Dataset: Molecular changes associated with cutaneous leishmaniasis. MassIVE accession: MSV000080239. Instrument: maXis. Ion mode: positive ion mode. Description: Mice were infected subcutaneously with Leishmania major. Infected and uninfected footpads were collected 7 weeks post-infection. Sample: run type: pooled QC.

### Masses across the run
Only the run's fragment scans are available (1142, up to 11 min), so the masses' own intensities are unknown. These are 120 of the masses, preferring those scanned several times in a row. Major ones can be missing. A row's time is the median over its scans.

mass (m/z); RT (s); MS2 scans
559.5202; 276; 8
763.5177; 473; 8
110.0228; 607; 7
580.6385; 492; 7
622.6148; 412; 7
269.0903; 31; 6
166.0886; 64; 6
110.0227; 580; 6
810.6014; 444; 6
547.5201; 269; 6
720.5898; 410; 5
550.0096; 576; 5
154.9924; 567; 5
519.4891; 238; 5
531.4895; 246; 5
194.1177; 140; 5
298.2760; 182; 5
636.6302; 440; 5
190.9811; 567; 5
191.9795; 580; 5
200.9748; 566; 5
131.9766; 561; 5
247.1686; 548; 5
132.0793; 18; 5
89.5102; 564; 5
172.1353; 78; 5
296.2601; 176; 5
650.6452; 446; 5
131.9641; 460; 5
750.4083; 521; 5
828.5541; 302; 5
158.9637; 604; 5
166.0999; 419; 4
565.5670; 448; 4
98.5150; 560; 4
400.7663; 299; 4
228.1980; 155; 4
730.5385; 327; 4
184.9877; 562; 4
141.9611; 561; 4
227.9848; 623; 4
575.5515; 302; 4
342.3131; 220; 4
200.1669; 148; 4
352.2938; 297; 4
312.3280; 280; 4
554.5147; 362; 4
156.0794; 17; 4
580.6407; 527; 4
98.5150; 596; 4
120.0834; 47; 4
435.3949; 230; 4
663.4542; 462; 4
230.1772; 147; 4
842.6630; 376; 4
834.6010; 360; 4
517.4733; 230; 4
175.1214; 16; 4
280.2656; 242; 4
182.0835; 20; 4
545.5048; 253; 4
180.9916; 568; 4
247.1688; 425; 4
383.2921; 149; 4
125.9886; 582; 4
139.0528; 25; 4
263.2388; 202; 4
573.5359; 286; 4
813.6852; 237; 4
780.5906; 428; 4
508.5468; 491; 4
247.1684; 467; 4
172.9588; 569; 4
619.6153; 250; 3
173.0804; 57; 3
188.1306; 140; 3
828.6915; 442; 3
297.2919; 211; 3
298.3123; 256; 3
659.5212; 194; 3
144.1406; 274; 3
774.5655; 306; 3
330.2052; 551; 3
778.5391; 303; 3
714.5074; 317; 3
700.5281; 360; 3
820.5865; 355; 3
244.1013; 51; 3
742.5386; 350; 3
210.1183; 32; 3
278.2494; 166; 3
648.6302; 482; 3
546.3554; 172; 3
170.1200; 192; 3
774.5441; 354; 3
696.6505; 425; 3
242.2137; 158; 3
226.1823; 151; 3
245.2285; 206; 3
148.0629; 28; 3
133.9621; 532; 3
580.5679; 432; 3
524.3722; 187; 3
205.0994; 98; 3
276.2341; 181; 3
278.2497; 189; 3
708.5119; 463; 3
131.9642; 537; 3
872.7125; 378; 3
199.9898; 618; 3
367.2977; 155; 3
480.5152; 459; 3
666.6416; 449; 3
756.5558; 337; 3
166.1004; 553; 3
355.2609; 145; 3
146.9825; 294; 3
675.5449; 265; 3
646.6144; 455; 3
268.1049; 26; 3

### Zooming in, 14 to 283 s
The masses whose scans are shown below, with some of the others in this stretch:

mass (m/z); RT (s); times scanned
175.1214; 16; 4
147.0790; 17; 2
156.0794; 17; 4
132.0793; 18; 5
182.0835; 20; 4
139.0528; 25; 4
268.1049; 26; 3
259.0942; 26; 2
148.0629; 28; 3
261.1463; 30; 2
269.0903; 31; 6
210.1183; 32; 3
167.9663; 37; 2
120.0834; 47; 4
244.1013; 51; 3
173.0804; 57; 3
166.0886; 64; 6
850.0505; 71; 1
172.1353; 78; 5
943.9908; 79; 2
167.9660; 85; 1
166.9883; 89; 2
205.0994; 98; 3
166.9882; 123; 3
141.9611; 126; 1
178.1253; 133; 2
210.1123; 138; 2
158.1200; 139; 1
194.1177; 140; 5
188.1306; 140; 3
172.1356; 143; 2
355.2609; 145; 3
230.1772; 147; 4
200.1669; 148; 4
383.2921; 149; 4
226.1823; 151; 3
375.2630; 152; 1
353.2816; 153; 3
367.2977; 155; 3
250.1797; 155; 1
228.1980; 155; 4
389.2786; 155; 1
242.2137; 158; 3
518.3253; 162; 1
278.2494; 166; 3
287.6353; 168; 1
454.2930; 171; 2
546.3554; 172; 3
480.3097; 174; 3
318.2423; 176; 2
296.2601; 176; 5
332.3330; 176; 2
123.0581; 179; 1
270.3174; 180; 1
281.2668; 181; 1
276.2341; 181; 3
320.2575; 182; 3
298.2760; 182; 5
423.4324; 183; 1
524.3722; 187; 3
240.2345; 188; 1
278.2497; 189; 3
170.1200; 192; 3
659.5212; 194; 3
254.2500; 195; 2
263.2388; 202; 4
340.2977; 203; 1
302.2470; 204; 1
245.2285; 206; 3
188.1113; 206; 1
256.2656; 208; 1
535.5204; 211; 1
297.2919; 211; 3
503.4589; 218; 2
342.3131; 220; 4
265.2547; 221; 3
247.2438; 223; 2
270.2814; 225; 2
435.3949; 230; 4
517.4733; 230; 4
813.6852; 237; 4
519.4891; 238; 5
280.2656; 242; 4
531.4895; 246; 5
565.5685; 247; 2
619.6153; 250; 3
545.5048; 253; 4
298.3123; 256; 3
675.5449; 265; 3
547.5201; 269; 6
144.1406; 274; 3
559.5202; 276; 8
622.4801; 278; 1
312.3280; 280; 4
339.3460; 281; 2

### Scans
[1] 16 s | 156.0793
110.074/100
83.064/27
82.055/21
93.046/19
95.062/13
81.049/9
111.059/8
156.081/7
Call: Losses from the precursor: CH2O2 to 110.074. Candidate ion formulas, none certain: C4H15NO3P+ 0.22.

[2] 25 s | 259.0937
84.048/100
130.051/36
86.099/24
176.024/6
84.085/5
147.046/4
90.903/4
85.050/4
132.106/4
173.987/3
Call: Composition C10H15N2O6+; not identified further. This scan alone may not settle the call. Some main peaks are unassigned, so the spectrum may be mixed.

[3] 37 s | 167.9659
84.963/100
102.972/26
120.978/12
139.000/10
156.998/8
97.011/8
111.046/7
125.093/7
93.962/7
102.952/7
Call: Likely inorganic or metal-containing ion. This scan alone may not settle the call.

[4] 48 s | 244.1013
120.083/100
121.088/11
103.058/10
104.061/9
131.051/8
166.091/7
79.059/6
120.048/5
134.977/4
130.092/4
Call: Candidate ion formulas, none certain: C11H18NO3S+ 0.31.

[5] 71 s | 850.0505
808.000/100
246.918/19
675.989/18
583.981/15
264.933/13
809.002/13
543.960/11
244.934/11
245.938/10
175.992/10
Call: Losses from the precursor: C3H6 to 808.000.

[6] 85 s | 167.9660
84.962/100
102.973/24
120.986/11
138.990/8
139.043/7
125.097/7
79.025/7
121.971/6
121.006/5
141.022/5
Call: Likely inorganic or metal-containing ion.

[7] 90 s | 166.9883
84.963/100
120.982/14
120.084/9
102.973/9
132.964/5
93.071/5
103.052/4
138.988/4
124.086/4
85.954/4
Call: Likely inorganic or metal-containing ion.

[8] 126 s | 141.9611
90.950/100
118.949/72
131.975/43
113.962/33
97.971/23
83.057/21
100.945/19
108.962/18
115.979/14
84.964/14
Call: Likely inorganic or metal-containing ion.

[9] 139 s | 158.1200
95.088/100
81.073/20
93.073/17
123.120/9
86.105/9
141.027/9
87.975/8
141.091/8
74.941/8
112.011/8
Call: Unassigned.

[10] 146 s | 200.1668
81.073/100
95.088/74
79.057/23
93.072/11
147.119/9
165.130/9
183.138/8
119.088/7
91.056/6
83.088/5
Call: Tentative composition C11H22NO2+. Some main peaks are unassigned, so the spectrum may be mixed.

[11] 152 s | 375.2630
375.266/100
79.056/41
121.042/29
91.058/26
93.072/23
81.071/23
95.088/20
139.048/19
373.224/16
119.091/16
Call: Small ions: 81.071 C6H9+.

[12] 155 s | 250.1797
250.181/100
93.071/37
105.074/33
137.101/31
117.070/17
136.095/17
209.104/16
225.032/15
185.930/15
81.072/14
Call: Tentative composition C15H24NO2+. Some main peaks are unassigned, so the spectrum may be mixed.

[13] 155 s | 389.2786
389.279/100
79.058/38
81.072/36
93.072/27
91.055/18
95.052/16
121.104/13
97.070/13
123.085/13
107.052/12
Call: Small ions: 91.055 C7H7+. Often a marker: 91.055 (benzyl or tropylium); isomers are possible.

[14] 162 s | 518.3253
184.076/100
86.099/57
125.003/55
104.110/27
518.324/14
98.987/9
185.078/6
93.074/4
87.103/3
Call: Likely formula C26H48NO7P ([M+H]+, ion C26H49NO7P+). Class: Glycerophospholipids.
Fragment ions: m/z 518.324 precursor; m/z 184.076 C12H10NO+

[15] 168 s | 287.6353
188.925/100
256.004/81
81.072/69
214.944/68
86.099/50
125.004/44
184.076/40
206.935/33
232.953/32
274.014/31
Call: Not annotated.

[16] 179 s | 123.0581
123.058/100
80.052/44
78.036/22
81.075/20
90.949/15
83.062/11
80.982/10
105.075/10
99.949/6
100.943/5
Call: Losses from the precursor: HNCO to 80.052, CH3NO to 78.036.

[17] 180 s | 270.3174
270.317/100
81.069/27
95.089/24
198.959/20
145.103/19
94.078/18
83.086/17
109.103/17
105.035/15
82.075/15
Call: Tentative composition C18H40N+. This spectrum alone may not be enough to confirm it. Some main peaks are unassigned, so the spectrum may be mixed.

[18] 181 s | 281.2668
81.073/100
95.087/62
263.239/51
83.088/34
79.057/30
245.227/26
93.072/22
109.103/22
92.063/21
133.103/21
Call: Tentative composition C18H34NO+. The selected precursor is its M+1 isotope peak.

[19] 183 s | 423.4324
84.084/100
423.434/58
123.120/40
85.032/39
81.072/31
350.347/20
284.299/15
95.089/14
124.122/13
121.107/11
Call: Tentative composition C27H55N2O+. This scan alone may not settle the call. Some main peaks are unassigned, so the spectrum may be mixed.

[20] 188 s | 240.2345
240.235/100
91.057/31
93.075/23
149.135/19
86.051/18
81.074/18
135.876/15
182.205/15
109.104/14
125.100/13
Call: Not annotated.

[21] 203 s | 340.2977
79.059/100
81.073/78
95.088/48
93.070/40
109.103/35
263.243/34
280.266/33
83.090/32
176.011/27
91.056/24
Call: Small ions: 93.070 C7H9+.

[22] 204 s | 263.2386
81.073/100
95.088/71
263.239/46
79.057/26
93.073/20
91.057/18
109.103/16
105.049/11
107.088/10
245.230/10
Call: Composition C18H31O+; not identified further. Some main peaks are unassigned, so the spectrum may be mixed.

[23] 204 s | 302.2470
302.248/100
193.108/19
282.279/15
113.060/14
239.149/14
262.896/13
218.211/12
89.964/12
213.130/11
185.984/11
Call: Tentative composition C18H33NNaO+. Another ion of the same compound would help confirm this. Some main peaks are unassigned, so the spectrum may be mixed.

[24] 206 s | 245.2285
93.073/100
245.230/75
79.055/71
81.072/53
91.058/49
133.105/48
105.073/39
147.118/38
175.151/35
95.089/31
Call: Small ions: 147.118 C11H15+, 79.055 C6H7+.

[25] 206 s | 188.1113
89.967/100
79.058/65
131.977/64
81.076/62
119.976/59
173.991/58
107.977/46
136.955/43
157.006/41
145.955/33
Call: No confident match or formula.

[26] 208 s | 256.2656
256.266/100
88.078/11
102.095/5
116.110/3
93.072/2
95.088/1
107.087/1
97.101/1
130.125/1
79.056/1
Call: Tentative composition C16H34NO+. This scan alone may not settle the call.

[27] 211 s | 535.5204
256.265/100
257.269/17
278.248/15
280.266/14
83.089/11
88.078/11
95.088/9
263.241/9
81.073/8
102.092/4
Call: Candidate ion formulas, none certain: C34H67N2O2+ 0.23.

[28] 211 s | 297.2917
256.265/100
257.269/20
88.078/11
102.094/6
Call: Tentative composition C18H37N2O+.
Fragment ions: m/z 256.265 C16H34NO+ loss of C2H3N

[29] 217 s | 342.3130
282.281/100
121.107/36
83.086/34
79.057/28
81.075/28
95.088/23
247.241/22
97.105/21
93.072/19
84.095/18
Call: Small ions: 83.086 C6H11+.

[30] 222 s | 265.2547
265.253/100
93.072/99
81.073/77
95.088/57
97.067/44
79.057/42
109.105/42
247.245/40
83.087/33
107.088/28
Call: Composition C18H33O+; not identified further. Some main peaks are unassigned, so the spectrum may be mixed.

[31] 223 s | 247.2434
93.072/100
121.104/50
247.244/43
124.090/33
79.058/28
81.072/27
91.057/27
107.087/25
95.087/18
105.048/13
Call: Small ions: 107.087 C8H11+, 95.087 C7H11+.

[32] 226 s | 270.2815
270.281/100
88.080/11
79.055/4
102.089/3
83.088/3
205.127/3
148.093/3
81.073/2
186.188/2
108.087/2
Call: No confident match or formula.

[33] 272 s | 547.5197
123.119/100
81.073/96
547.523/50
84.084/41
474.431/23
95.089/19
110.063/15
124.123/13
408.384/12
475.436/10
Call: Tentative composition C35H67N2O2+. Some main peaks are unassigned, so the spectrum may be mixed.

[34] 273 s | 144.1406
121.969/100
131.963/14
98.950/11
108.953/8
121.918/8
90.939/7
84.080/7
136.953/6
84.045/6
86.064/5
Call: Likely inorganic or metal-containing ion.

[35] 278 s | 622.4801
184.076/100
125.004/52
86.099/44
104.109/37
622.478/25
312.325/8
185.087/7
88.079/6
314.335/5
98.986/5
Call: Composition C33H69NO7P+; not identified further. Class: Glycerophospholipids.
Fragment ions: m/z 622.478 precursor; m/z 312.325 C20H42NO+; m/z 184.076 C12H10NO+

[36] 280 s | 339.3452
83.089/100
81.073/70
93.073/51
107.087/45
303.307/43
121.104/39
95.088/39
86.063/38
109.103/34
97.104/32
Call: Small ions: 107.087 C8H11+.

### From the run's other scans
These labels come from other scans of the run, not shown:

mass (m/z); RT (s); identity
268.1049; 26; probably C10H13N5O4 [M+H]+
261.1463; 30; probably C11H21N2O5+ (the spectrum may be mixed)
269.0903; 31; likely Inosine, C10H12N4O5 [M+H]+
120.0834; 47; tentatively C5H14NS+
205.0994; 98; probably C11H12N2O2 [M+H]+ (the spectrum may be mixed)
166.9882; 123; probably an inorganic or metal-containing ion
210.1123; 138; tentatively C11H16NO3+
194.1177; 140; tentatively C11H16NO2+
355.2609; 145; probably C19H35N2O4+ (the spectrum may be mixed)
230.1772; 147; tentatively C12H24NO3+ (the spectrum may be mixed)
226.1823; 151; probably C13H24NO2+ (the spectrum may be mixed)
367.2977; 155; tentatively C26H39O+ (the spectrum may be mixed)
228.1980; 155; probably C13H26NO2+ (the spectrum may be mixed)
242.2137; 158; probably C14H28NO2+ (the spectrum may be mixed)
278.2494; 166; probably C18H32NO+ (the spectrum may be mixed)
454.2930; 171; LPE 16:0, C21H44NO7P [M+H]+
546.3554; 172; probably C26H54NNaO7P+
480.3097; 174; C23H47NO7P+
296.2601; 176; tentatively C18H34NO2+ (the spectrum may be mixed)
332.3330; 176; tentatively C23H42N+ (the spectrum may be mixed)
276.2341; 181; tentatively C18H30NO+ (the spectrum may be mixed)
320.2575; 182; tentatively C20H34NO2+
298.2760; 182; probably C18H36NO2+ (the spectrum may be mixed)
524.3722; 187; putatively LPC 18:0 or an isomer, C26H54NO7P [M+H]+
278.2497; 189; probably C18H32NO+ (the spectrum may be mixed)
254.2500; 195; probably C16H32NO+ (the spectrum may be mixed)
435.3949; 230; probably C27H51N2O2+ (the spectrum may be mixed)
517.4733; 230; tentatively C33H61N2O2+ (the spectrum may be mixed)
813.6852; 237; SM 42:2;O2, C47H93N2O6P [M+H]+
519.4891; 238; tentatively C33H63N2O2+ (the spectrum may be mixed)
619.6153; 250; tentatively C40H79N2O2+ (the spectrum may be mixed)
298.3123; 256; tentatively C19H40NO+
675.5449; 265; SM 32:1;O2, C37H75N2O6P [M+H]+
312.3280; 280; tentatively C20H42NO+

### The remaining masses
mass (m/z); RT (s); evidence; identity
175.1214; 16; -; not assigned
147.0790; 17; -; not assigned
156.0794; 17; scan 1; not assigned
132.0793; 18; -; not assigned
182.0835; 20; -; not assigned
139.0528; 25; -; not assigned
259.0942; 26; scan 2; probably C10H15N2O6+ (the spectrum may be mixed)
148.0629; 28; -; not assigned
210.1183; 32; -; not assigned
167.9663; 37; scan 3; probably an inorganic or metal-containing ion
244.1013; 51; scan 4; not assigned
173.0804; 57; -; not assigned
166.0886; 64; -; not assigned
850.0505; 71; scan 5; not assigned
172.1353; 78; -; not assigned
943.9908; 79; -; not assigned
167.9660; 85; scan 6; probably an inorganic or metal-containing ion
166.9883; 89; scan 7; probably an inorganic or metal-containing ion
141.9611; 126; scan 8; probably an inorganic or metal-containing ion
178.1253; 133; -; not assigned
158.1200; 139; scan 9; not assigned
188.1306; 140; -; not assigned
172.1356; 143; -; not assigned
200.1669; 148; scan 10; tentatively C11H22NO2+ (the spectrum may be mixed)
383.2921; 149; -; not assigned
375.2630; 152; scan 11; not assigned
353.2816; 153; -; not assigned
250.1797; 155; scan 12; tentatively C15H24NO2+ (the spectrum may be mixed)
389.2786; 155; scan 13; not assigned
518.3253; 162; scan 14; probably C26H48NO7P [M+H]+
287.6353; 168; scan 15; not assigned
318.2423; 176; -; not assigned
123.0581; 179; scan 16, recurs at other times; not assigned (perhaps background, or a peak's tail)
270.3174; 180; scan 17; tentatively C18H40N+ (the spectrum may be mixed)
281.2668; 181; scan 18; perhaps an isotope peak of C18H34NO+
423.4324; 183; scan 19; tentatively C27H55N2O+ (the spectrum may be mixed)
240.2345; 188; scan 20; not assigned
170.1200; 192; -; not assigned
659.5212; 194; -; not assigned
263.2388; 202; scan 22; probably C18H31O+ (the spectrum may be mixed)
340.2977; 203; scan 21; not assigned
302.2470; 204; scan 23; tentatively C18H33NNaO+ (the spectrum may be mixed)
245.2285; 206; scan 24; not assigned
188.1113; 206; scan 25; not assigned
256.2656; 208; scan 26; tentatively C16H34NO+
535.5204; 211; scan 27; not assigned
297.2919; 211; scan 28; tentatively C18H37N2O+
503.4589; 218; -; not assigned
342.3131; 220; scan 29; not assigned
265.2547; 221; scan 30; probably C18H33O+ (the spectrum may be mixed)
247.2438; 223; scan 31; not assigned
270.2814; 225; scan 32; not assigned
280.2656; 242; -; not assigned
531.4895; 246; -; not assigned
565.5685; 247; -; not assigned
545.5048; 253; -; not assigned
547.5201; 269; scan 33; tentatively C35H67N2O2+ (the spectrum may be mixed)
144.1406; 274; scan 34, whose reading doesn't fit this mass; not assigned
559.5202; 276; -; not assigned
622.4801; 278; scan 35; C33H69NO7P+
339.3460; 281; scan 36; not assigned